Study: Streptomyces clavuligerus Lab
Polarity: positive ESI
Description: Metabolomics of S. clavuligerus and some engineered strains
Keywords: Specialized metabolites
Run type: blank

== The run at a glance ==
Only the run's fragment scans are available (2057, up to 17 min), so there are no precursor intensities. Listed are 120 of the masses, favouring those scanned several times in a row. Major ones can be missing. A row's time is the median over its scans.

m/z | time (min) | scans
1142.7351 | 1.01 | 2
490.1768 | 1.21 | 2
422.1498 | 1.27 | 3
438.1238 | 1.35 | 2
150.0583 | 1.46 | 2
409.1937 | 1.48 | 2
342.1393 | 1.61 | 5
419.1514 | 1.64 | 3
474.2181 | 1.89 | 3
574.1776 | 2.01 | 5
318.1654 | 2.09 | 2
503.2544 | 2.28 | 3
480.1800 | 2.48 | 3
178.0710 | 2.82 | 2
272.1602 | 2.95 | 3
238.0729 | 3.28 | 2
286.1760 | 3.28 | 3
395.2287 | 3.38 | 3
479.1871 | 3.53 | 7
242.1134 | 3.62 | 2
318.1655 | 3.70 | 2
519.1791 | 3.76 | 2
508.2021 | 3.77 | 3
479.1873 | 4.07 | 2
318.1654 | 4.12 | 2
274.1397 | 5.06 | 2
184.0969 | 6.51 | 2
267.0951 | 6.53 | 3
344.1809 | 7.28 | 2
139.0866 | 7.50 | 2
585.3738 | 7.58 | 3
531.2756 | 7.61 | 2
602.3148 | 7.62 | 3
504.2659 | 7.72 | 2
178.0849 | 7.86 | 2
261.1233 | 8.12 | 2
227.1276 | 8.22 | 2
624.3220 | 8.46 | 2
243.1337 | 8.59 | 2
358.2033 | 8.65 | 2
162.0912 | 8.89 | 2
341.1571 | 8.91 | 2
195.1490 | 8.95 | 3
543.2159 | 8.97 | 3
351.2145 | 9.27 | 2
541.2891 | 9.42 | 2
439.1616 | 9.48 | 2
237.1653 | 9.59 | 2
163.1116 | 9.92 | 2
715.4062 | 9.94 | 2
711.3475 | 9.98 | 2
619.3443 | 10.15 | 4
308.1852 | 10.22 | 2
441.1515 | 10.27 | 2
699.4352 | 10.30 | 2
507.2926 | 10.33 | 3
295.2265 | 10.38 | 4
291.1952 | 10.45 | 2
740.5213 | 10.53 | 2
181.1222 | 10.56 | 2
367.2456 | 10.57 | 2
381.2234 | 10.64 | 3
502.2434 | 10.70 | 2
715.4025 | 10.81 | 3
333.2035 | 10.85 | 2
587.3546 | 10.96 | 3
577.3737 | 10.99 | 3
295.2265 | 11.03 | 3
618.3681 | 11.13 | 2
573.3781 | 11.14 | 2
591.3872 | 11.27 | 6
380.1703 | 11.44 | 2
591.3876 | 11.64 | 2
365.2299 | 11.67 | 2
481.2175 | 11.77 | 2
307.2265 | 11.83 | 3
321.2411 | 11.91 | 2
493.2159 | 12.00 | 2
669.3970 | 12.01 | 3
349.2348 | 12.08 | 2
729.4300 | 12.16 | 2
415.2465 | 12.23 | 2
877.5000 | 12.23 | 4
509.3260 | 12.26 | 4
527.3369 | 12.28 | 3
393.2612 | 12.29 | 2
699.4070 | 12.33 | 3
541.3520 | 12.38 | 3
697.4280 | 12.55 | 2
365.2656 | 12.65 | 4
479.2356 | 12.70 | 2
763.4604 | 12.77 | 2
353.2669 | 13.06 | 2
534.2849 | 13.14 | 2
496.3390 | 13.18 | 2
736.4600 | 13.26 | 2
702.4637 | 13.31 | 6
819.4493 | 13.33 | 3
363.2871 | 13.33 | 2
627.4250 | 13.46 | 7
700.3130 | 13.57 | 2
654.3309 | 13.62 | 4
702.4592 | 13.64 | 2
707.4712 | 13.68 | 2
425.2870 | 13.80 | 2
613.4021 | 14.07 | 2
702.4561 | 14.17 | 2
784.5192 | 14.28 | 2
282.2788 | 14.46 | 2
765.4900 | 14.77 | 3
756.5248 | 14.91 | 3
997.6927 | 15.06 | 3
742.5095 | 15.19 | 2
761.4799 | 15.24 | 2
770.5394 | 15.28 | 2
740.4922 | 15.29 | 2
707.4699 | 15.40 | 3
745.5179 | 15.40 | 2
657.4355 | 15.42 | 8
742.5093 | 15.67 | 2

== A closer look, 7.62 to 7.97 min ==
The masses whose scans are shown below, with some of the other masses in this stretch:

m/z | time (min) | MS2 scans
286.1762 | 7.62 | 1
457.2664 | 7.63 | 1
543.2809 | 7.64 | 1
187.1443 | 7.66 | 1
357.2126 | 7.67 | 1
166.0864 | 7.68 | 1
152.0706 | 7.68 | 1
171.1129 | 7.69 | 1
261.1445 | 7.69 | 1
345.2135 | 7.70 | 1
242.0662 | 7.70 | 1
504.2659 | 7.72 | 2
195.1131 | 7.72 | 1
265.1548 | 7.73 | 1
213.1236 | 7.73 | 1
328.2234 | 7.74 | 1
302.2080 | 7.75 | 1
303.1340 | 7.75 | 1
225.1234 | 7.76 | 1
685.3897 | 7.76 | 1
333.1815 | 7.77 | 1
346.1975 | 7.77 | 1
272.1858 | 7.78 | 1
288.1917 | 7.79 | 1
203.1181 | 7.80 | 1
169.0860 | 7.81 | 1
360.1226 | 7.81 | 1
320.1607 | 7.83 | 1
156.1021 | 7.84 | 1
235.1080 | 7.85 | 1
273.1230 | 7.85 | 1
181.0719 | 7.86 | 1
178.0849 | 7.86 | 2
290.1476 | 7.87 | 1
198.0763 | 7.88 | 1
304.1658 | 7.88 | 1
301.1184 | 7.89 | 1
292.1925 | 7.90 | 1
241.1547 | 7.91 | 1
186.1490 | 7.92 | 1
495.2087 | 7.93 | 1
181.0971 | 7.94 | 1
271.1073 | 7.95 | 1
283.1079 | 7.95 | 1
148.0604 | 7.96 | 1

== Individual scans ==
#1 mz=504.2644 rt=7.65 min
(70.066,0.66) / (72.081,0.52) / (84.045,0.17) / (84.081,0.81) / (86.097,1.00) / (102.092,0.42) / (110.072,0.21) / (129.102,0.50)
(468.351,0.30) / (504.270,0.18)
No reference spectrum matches. Ranked ion formulas (unconfirmed): C33H34N3O2+, score 0.69. Top candidate: [M+H]+ of C33H33N3O2. Under C33H34N3O2+: fragments: 129.102 C6H13N2O+, 110.072 C5H8N3+, 102.092 C5H12NO+, 86.097 C5H12N+, 84.081 C5H10N+, 84.045 C4H6NO+, 72.081 C4H10N+, 70.066 C4H8N+.

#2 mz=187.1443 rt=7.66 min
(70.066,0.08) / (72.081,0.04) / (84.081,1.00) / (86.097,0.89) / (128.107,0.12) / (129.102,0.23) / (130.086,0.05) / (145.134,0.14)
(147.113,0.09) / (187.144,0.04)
C9H19N2O2+; most likely C9H18N2O2 as [M+H]+. No structure assigned. Estimated probability 0.81. Likely class: Carboxylic acids and derivatives.
Peak formulas, by exact mass: 187.144 = C9H19N2O2+ (precursor); 147.113 = C6H15N2O2+ (C3H4 lost); 145.134 = C7H17N2O+ (C2H2O lost); 130.086 = C6H12NO2+ (C3H7N lost); 129.102 = C6H13N2O+ (C3H6O lost); 128.107 = C7H14NO+ (C2H5NO lost); 86.097 = C5H12N+; 84.081 = C5H10N+; 70.066 = C4H8N+

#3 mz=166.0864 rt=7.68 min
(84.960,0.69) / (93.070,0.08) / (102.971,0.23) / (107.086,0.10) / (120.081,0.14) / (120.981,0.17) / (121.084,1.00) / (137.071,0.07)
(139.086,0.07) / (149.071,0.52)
Tentative composition C9H12NO2+. Possibly formed in the source. Much of the strong signal is not assigned to this ion.

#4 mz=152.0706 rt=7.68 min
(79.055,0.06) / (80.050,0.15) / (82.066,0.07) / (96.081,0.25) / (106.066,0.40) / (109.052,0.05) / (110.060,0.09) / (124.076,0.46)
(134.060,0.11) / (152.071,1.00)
Composition C8H10NO2+; not identified further. Estimated probability 1.00.
Peak formulas, by exact mass: 152.071 = C8H10NO2+ (precursor); 134.060 = C8H8NO+ (H2O lost); 124.076 = C7H10NO+ (CO lost); 110.060 = C6H8NO+ (C2H2O lost); 109.052 = C6H7NO+•; 106.066 = C7H8N+ (CH2O2 lost); 96.081 = C6H10N+ (C2O2 lost); 82.066 = C5H8N+ (C3H2O2 lost); 80.050 = C5H6N+ (C3H4O2 lost); 79.055 = C6H7+ (C2H3NO2 lost)

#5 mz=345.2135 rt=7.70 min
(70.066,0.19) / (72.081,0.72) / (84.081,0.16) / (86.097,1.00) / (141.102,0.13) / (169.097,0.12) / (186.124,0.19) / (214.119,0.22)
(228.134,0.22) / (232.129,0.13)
C15H29N4O5+; most likely C15H28N4O5 as [M+H]+. No structure assigned. Estimated probability 0.91.
Peak formulas, by exact mass: 232.129 = C9H18N3O4+; 228.134 = C10H18N3O3+; 214.119 = C9H16N3O3+; 186.124 = C8H16N3O2+; 169.097 = C8H13N2O2+; 141.102 = C7H13N2O+; 86.097 = C5H12N+; 84.081 = C5H10N+; 72.081 = C4H10N+; 70.066 = C4H8N+
Ranked candidates for C15H28N4O5 [M+H]+: 0.17 Val-Asn-Ile, CCC(C)C(NC(=O)C(CC(N)=O)NC(=O)C(N)C(C)C)C(=O)O; 0.14 Val-Asn-Leu, CC(C)CC(NC(=O)C(CC(N)=O)NC(=O)C(N)C(C)C)C(=O)O; 0.69 not listed

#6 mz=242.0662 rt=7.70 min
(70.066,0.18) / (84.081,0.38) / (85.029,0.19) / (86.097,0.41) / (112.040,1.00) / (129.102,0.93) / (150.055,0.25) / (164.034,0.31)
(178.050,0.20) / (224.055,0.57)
Composition C10H12NO6+; not identified further. Estimated probability 0.90.
Peak formulas, by exact mass: 224.055 = C10H10NO5+ (H2O lost); 178.050 = C9H8NO3+ (CH2O2 + H2O lost); 164.034 = C8H6NO3+ (C2H6O3 lost); 150.055 = C8H8NO2+ (C2H4O4 lost); 112.040 = C5H6NO2+; 85.029 = C4H5O2+; 70.066 = C4H8N+

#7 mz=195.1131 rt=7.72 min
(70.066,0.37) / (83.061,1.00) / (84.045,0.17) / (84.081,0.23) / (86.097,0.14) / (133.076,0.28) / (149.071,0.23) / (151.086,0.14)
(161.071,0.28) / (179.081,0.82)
Tentative composition C10H15N2O2+. Estimated probability 0.81.
Peak formulas, by exact mass: 179.081 = C9H11N2O2+ (CH4 lost); 161.071 = C9H9N2O+; 151.086 = C8H11N2O+ (C2H4O lost); 149.071 = C8H9N2O+ (C2H6O lost); 133.076 = C8H9N2+ (C2H6O2 lost); 86.097 = C5H12N+; 84.081 = C5H10N+; 84.045 = C4H6NO+; 83.061 = C4H7N2+; 70.066 = C4H8N+

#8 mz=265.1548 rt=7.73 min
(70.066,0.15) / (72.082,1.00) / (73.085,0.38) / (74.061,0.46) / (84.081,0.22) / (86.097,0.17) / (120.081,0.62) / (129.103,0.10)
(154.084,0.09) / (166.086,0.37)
[M+H]+ of C14H20N2O3; a weak lead is Valylphenylalanine, CC(C)C(N)C(=O)NC(Cc1ccccc1)C(=O)O or something close to it. Estimated probability 0.52. Likely class: Carboxylic acids and derivatives.
Peak formulas, by exact mass: 166.086 = C9H12NO2+ (C5H9NO lost); 129.103 = C6H13N2O+; 120.081 = C8H10N+; 86.097 = C5H12N+; 84.081 = C5H10N+; 74.061 = C3H8NO+; 72.082 = C4H10N+; 70.066 = C4H8N+

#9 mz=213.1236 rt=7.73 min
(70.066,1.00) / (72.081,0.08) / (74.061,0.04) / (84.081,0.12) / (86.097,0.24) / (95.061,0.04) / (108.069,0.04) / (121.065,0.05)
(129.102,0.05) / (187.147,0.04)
C10H17N2O3+; most likely C10H16N2O3 as [M+H]+. No structure assigned. Estimated probability 0.95. Likely class: Carboxylic acids and derivatives.
Peak formulas, by exact mass: 129.102 = C6H13N2O+ (C4H4O2 lost); 121.065 = C8H9O+ (C2H8N2O2 lost); 86.097 = C5H12N+; 84.081 = C5H10N+; 72.081 = C4H10N+; 70.066 = C4H8N+
Ranked candidates for C10H16N2O3 [M+H]+: 0.34 Pro-Pro, O=C(O)C1CCCN1C(=O)C1CCCN1; 0.66 not listed

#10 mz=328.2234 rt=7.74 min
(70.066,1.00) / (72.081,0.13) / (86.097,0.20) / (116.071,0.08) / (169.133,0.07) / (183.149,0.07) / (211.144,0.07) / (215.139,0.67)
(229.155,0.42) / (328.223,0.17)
C16H30N3O4+; most likely C16H29N3O4 as [M+H]+. No structure assigned. Estimated probability 1.00. Likely class: Carboxylic acids and derivatives.
Peak formulas, by exact mass: 328.223 = C16H30N3O4+ (precursor); 229.155 = C11H21N2O3+ (C5H9NO lost); 215.139 = C10H19N2O3+; 211.144 = C11H19N2O2+; 183.149 = C10H19N2O+; 169.133 = C9H17N2O+; 116.071 = C5H10NO2+; 86.097 = C5H12N+; 72.081 = C4H10N+; 70.066 = C4H8N+
Ranked candidates for C16H29N3O4 [M+H]+: 0.28 Ile-Pro-Val, CCC(C)C(N)C(=O)N1CCCC1C(=O)NC(C(=O)O)C(C)C; 0.10 Leu-Pro-Val, CC(C)CC(N)C(=O)N1CCCC1C(=O)NC(C(=O)O)C(C)C; 0.03 CCC(C)C(NC(=O)C1CCCN1C(=O)C(N)C(C)C)C(=O)O; 0.59 not listed

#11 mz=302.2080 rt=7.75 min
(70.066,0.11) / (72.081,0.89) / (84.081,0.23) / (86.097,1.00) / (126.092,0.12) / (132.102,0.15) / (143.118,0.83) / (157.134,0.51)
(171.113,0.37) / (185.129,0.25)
C14H28N3O4+; most likely C14H27N3O4 as [M+H]+. No structure assigned. Estimated probability 0.96.
Peak formulas, by exact mass: 185.129 = C9H17N2O2+; 171.113 = C8H15N2O2+; 157.134 = C8H17N2O+; 143.118 = C7H15N2O+; 132.102 = C6H14NO2+; 126.092 = C7H12NO+; 86.097 = C5H12N+; 84.081 = C5H10N+; 72.081 = C4H10N+; 70.066 = C4H8N+
Ranked candidates for C14H27N3O4 [M+H]+: 0.17 Ala-Val-Ile, CCC(C)C(NC(=O)C(NC(=O)C(C)N)C(C)C)C(=O)O; 0.12 Ala-Val-Leu, CC(C)CC(NC(=O)C(NC(=O)C(C)N)C(C)C)C(=O)O; 0.71 not listed

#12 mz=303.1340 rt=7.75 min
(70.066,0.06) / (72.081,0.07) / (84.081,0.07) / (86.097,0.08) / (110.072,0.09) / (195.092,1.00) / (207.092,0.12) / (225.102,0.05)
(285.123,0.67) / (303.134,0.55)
Tentatively Aspergillspin B, OCC(O)C(O)CC(O)c1nccc2c1[nH]c1ccccc12 (C16H18N2O4, [M+H]+). Estimated probability 0.67.
Peak formulas, by exact mass: 303.134 = C16H19N2O4+ (precursor); 285.123 = C16H17N2O3+ (H2O lost); 225.102 = C14H13N2O+ (C2H6O3 lost); 207.092 = C14H11N2+; 195.092 = C13H11N2+; 86.097 = C5H12N+; 84.081 = C5H10N+; 72.081 = C4H10N+; 70.066 = C4H8N+
Ranked candidates for C16H18N2O4 [M+H]+: 0.67 Aspergillspin B, OCC(O)C(O)CC(O)c1nccc2c1[nH]c1ccccc12; 0.33 not listed

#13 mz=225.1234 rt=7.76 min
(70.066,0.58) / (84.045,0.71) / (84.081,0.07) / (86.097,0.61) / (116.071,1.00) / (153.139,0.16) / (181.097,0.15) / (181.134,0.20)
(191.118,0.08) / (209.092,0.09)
Tentative composition C11H17N2O3+. Estimated probability 0.78.
Peak formulas, by exact mass: 209.092 = C10H13N2O3+ (CH4 lost); 181.134 = C10H17N2O+ (CO2 lost); 181.097 = C9H13N2O2+ (C2H4O lost); 153.139 = C9H17N2+ (C2O3 lost); 116.071 = C5H10NO2+; 86.097 = C5H12N+; 84.081 = C5H10N+; 84.045 = C4H6NO+; 70.066 = C4H8N+

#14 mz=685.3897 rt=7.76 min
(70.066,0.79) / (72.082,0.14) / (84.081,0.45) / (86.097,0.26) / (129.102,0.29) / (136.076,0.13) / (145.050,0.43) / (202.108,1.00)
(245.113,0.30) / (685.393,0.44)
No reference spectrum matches. No formula scored well. By mass alone: 136.076 C8H10NO+, 129.102 C6H13N2O+, 86.097 C5H12N+, 84.081 C5H10N+, 72.082 C4H10N+, 70.066 C4H8N+.

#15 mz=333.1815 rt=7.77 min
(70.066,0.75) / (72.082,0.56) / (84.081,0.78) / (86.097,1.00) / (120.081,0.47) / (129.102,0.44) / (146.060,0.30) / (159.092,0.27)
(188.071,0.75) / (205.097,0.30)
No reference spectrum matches. No formula scored well. By mass alone: 159.092 C10H11N2+, 129.102 C6H13N2O+, 120.081 C8H10N+, 86.097 C5H12N+, 84.081 C5H10N+, 72.082 C4H10N+, 70.066 C4H8N+.

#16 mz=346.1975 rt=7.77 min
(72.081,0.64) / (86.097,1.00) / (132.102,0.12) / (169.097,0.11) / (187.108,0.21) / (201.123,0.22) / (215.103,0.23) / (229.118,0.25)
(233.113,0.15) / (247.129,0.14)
C15H28N3O6+; most likely C15H27N3O6 as [M+H]+. No structure assigned. Estimated probability 0.98. Likely class: Polypeptides.
Peak formulas, by exact mass: 247.129 = C10H19N2O5+ (C5H9NO lost); 233.113 = C9H17N2O5+; 229.118 = C10H17N2O4+; 215.103 = C9H15N2O4+; 201.123 = C9H17N2O3+; 187.108 = C8H15N2O3+; 169.097 = C8H13N2O2+; 132.102 = C6H14NO2+; 86.097 = C5H12N+; 72.081 = C4H10N+
Ranked candidates for C15H27N3O6 [M+H]+: 0.48 Ile-Asp-Val, CCC(C)C(N)C(=O)NC(CC(=O)O)C(=O)NC(C(=O)O)C(C)C; 0.17 Leu-Asp-Val, CC(C)CC(N)C(=O)NC(CC(=O)O)C(=O)NC(C(=O)O)C(C)C; 0.35 not listed

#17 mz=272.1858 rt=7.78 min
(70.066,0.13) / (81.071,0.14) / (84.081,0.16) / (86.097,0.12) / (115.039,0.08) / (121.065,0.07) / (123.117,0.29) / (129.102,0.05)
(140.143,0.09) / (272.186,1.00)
Tentatively CC1(C)CC(OC(=O)CCCC(=O)O)CC(C)(C)N1 (C14H25NO4, [M+H]+). Estimated probability 0.61.
Peak formulas, by exact mass: 272.186 = C14H26NO4+ (precursor); 140.143 = C9H18N+; 123.117 = C9H15+; 121.065 = C8H9O+; 115.039 = C5H7O3+; 86.097 = C5H12N+; 84.081 = C5H10N+; 81.071 = C6H9+; 70.066 = C4H8N+
Ranked candidates for C14H25NO4 [M+H]+: 0.61 CC1(C)CC(OC(=O)CCCC(=O)O)CC(C)(C)N1; 0.04 CC(CC(=O)OC1CC(C)(C)NC(C)(C)C1)C(=O)O; 0.03 COC(=O)CCC(=O)OC1CC(C)(C)NC(C)(C)C1; 0.32 not listed

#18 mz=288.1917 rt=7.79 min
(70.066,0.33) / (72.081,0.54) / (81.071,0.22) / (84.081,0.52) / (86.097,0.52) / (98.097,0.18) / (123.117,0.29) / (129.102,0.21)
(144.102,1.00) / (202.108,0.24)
Tentative composition C13H26N3O4+. Estimated probability 0.67.
Peak formulas, by exact mass: 202.108 = C9H16NO4+ (C4H10N2 lost); 144.102 = C7H14NO2+; 129.102 = C6H13N2O+; 123.117 = C9H15+; 98.097 = C6H12N+; 86.097 = C5H12N+; 84.081 = C5H10N+; 81.071 = C6H9+; 72.081 = C4H10N+; 70.066 = C4H8N+
Ranked candidates for C13H25N3O4 [M+H]+: 0.05 Val-Gly-Ile, CCC(C)C(NC(=O)CNC(=O)C(N)C(C)C)C(=O)O; 0.05 Gly-Ile-Val, CCC(C)C(NC(=O)CN)C(=O)NC(C(=O)O)C(C)C; 0.04 Val-Gly-Leu, CC(C)CC(NC(=O)CNC(=O)C(N)C(C)C)C(=O)O; 0.86 not listed

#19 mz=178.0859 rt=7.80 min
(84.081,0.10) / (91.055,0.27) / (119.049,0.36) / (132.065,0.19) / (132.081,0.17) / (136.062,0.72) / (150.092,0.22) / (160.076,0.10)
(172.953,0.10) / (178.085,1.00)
Tentative composition C10H12NO2+. Estimated probability 0.88.
Peak formulas, by exact mass: 178.085 = C10H12NO2+ (precursor); 160.076 = C10H10NO+ (H2O lost); 150.092 = C9H12NO+ (CO lost); 132.081 = C9H10N+ (CH2O2 lost); 119.049 = C8H7O+ (C2H5NO lost); 91.055 = C7H7+ (C3H5NO2 lost)

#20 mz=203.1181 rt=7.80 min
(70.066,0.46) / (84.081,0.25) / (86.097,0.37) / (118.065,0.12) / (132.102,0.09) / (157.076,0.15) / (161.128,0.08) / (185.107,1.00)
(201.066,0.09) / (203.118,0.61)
Composition C12H15N2O+; not identified further. Estimated probability 0.95.
Peak formulas, by exact mass: 203.118 = C12H15N2O+ (precursor); 185.107 = C12H13N2+ (H2O lost); 157.076 = C10H9N2+ (C2H6O lost); 118.065 = C8H8N+ (C4H7NO lost); 84.081 = C5H10N+; 70.066 = C4H8N+

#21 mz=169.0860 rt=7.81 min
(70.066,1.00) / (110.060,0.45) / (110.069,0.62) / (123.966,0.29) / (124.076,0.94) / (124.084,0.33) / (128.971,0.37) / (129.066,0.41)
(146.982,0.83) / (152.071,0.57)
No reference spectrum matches. No formula scored well. By mass alone: 129.066 C5H9N2O2+, 124.076 C7H10NO+, 110.060 C6H8NO+.

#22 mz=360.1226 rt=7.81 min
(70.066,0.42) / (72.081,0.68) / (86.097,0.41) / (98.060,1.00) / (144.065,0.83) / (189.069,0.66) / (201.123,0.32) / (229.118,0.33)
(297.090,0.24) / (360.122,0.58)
[M+H]+ of C14H21N3O6S; a weak lead is Isopenicillin N, CC1(C)SC2C(NC(=O)CCCC(N)C(=O)O)C(=O)N2C1C(=O)O or something close to it. Estimated probability 0.68.
Peak formulas, by exact mass: 360.122 = C14H22N3O6S+ (precursor); 297.090 = C13H17N2O4S+ (CH5NO2 lost); 229.118 = C10H17N2O4+; 201.123 = C9H17N2O3+; 189.069 = C7H13N2O2S+; 144.065 = C6H10NO3+; 98.060 = C5H8NO+; 86.097 = C5H12N+; 72.081 = C4H10N+; 70.066 = C4H8N+

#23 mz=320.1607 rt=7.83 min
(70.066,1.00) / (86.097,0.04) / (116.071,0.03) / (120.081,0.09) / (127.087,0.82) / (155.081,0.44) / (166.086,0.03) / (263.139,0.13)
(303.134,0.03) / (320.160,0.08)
[M+H]+ of C16H21N3O4; a weak lead is Gly-Phe-Pro, NCC(=O)NC(Cc1ccccc1)C(=O)N1CCCC1C(=O)O or something close to it. Estimated probability 0.52.
Peak formulas, by exact mass: 320.160 = C16H22N3O4+ (precursor); 263.139 = C14H19N2O3+ (C2H3NO lost); 155.081 = C7H11N2O2+; 127.087 = C6H11N2O+; 120.081 = C8H10N+; 70.066 = C4H8N+
Ranked candidates for C16H21N3O4 [M+H]+: 0.34 Gly-Phe-Pro, NCC(=O)NC(Cc1ccccc1)C(=O)N1CCCC1C(=O)O; 0.15 Gly-Pro-Phe, NCC(=O)N1CCCC1C(=O)NC(Cc1ccccc1)C(=O)O; 0.51 not listed

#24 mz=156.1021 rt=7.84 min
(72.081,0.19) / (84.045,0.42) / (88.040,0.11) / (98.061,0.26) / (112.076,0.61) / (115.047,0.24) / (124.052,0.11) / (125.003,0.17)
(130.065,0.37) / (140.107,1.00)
Composition C8H14NO2+; not identified further.

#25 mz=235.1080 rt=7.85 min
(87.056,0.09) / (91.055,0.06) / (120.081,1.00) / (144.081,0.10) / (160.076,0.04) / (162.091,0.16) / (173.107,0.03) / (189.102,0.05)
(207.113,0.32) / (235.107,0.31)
[M+H]+ of C12H14N2O3; a weak lead is CYCLO(-PHE-SER), O=C1NC(Cc2ccccc2)C(=O)NC1CO or something close to it. Estimated probability 0.61. Likely class: Carboxylic acids and derivatives.
Peak formulas, by exact mass: 235.107 = C12H15N2O3+ (precursor); 207.113 = C11H15N2O2+ (CO lost); 189.102 = C11H13N2O+ (CH2O2 lost); 162.091 = C10H12NO+ (C2H3NO2 lost); 144.081 = C10H10N+ (C2H5NO3 lost); 120.081 = C8H10N+; 91.055 = C7H7+; 87.056 = C3H7N2O+

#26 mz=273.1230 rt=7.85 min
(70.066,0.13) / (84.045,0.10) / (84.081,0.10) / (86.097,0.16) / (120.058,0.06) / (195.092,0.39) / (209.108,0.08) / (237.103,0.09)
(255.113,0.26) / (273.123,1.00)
C15H17N2O3+; most likely C15H16N2O3 as [M+H]+. No structure assigned. Estimated probability 0.96. Likely class: Harmala alkaloids.
Peak formulas, by exact mass: 273.123 = C15H17N2O3+ (precursor); 255.113 = C15H15N2O2+ (H2O lost); 237.103 = C15H13N2O+ (2 H2O lost); 209.108 = C14H13N2+ (CH2O2 + H2O lost); 195.092 = C13H11N2+ (C2H6O3 lost); 120.058 = C8H8O+•; 86.097 = C5H12N+; 84.081 = C5H10N+; 84.045 = C4H6NO+; 70.066 = C4H8N+
Ranked candidates for C15H16N2O3 [M+H]+: 0.08 4-(9H-Pyrido[3,4-b]indol-1-yl)-1,2,4-butanetriol, OCC(O)CC(O)c1nccc2c1[nH]c1ccccc12; 0.03 OCC(O)C(O)Cc1nccc2c1[nH]c1ccccc12 (in silico); 0.89 not listed

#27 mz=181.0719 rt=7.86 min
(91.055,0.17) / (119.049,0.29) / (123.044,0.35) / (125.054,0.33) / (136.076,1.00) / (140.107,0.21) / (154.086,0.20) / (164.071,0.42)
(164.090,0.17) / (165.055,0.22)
Tentative composition C7H9N4O2+.

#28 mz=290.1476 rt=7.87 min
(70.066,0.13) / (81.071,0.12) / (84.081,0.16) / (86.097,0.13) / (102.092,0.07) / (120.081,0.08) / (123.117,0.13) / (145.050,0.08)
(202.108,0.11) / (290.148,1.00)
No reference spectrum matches. No formula scored well. By mass alone: 123.117 C9H15+, 120.081 C8H10N+, 102.092 C5H12NO+, 86.097 C5H12N+, 84.081 C5H10N+, 81.071 C6H9+.

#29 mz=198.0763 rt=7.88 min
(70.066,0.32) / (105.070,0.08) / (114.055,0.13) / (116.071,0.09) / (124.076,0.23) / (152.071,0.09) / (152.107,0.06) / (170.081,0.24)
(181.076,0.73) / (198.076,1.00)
Composition C9H12NO4+; not identified further. Estimated probability 1.00. Likely class: Carboxylic acids and derivatives.
Peak formulas, by exact mass: 198.076 = C9H12NO4+ (precursor); 170.081 = C8H12NO3+ (CO lost); 152.071 = C8H10NO2+ (CH2O2 lost); 124.076 = C7H10NO+ (C2H2O3 lost); 116.071 = C5H10NO2+ (C4H2O2 lost); 114.055 = C5H8NO2+ (C4H4O2 lost); 105.070 = C8H9+ (CH3NO4 lost); 70.066 = C4H8N+

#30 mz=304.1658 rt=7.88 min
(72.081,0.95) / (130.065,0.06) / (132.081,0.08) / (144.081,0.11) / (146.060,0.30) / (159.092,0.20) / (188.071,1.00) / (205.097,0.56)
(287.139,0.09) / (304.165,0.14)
Val-trp, C16H21N3O3, [M+H]+, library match (level 2). SMILES CC(C)C(N)C(=O)NC(Cc1c[nH]c2ccccc12)C(=O)O. Compound class: Carboxylic acids and derivatives.
Peak formulas, by exact mass: 304.165 = C16H22N3O3+ (precursor); 287.139 = C16H19N2O3+ (NH3 lost); 205.097 = C11H13N2O2+ (*NC(Cc1c[nH]c2ccccc12)C(=O)O); 188.071 = C11H10NO2+ (*C(Cc1c[nH]c2ccccc12)C(=O)O); 159.092 = C10H11N2+ tryptophan immonium; 146.060 = C9H8NO+; 144.081 = C10H10N+; 132.081 = C9H10N+ (*Cc1c[nH]c2ccccc12); 130.065 = C9H8N+ indolylmethyl (quinolinium); 72.081 = C4H10N+ valine immonium

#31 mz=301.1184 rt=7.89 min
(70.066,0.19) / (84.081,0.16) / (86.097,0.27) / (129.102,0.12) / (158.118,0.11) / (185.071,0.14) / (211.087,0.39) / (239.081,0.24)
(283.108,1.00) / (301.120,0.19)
C16H17N2O4+; most likely C16H16N2O4 as [M+H]+. No structure assigned. Estimated probability 0.95. Likely class: Harmala alkaloids.
Peak formulas, by exact mass: 301.120 = C16H17N2O4+ (precursor); 283.108 = C16H15N2O3+ (H2O lost); 239.081 = C14H11N2O2+ (C2H6O2 lost); 211.087 = C13H11N2O+ (C3H6O3 lost); 185.071 = C11H9N2O+; 84.081 = C5H10N+; 70.066 = C4H8N+
Ranked candidates for C16H16N2O4 [M+H]+: 0.53 3,4,5-trihydroxy-1-(9H-pyrido[3,4-b]indol-1-yl)pentan-1-one, O=C(CC(O)C(O)CO)c1nccc2c1[nH]c1ccccc12; 0.05 3,4,5-trihydroxy-2-(9H-pyrido[3,4-b]indol-1-yl)pentanal, O=CC(c1nccc2c1[nH]c1ccccc12)C(O)C(O)CO; 0.42 not listed

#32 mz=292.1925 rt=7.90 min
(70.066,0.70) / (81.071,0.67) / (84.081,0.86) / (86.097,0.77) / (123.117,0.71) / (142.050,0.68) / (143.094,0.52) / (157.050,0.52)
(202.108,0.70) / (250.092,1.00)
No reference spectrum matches. No formula scored well. By mass alone: 142.050 C6H8NO3+, 123.117 C9H15+, 86.097 C5H12N+, 84.081 C5H10N+, 81.071 C6H9+, 70.066 C4H8N+.

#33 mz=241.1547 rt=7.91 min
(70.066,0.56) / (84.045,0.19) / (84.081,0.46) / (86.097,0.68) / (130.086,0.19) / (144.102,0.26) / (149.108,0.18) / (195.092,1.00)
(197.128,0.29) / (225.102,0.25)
Tentative composition C12H21N2O3+. Estimated probability 0.61.
Peak formulas, by exact mass: 197.128 = C10H17N2O2+ (C2H4O lost); 149.108 = C9H13N2+ (C3H8O3 lost); 144.102 = C7H14NO2+ (C5H7NO lost); 130.086 = C6H12NO2+; 86.097 = C5H12N+; 84.081 = C5H10N+; 84.045 = C4H6NO+; 70.066 = C4H8N+

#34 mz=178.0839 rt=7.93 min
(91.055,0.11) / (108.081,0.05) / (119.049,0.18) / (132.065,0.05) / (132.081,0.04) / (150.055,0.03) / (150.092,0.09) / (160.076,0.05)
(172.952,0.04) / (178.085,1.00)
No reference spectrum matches. No formula scored well. By mass alone: 132.065 C5H10NO3+, 108.081 C7H10N+.

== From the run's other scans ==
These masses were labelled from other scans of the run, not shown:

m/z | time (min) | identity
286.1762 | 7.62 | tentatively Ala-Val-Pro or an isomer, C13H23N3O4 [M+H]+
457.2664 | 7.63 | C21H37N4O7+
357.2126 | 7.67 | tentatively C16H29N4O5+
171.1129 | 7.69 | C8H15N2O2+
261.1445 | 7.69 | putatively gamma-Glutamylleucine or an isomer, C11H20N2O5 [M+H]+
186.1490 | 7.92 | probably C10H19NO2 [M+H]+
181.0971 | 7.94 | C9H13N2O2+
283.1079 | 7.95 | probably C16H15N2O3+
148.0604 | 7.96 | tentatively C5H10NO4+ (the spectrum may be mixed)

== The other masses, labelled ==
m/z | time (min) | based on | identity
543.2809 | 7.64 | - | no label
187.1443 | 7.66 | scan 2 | probably C9H18N2O2 [M+H]+
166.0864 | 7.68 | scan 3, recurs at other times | tentatively C9H12NO2+ (the spectrum may be mixed) (perhaps background, or a peak's tail)
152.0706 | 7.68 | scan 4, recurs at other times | C8H10NO2+ (perhaps background, or a peak's tail)
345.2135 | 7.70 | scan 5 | probably C15H28N4O5 [M+H]+
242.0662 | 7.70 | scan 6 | C10H12NO6+
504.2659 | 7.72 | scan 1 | no label
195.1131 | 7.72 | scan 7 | tentatively C10H15N2O2+
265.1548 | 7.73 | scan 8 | tentatively Valylphenylalanine or an isomer, C14H20N2O3 [M+H]+
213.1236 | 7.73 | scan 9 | probably C10H16N2O3 [M+H]+
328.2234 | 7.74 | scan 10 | probably C16H29N3O4 [M+H]+
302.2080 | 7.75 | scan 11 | probably C14H27N3O4 [M+H]+
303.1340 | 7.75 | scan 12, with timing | tentatively Aspergillspin B, C16H18N2O4 [M+H]+, though it may just be [M+H-NH3]+ of the molecule that gives 320.1607 (tentatively Gly-Phe-Pro or an isomer)
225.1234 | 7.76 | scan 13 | tentatively C11H17N2O3+
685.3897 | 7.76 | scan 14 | no label
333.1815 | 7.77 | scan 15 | no label
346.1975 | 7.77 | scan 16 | probably C15H27N3O6 [M+H]+
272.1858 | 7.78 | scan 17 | tentatively CC1(C)CC(OC(=O)CCCC(=O)O)CC(C)(C)N1, C14H25NO4 [M+H]+
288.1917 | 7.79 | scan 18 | tentatively C13H26N3O4+
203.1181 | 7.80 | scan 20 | C12H15N2O+
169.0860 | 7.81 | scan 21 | no label
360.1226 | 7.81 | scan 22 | tentatively Isopenicillin N or an isomer, C14H21N3O6S [M+H]+
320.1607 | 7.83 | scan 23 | tentatively Gly-Phe-Pro or an isomer, C16H21N3O4 [M+H]+
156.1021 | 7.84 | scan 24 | probably C8H14NO2+
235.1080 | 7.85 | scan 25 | tentatively CYCLO(-PHE-SER) or an isomer, C12H14N2O3 [M+H]+
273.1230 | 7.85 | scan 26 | probably C15H16N2O3 [M+H]+
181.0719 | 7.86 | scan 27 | tentatively C7H9N4O2+
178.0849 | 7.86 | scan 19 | tentatively C10H12NO2+
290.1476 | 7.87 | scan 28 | no label
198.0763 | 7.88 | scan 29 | C9H12NO4+
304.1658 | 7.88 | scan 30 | putatively Val-trp, C16H21N3O3 [M+H]+
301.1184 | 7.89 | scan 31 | probably C16H16N2O4 [M+H]+
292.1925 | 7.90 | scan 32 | no label
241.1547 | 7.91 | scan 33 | tentatively C12H21N2O3+
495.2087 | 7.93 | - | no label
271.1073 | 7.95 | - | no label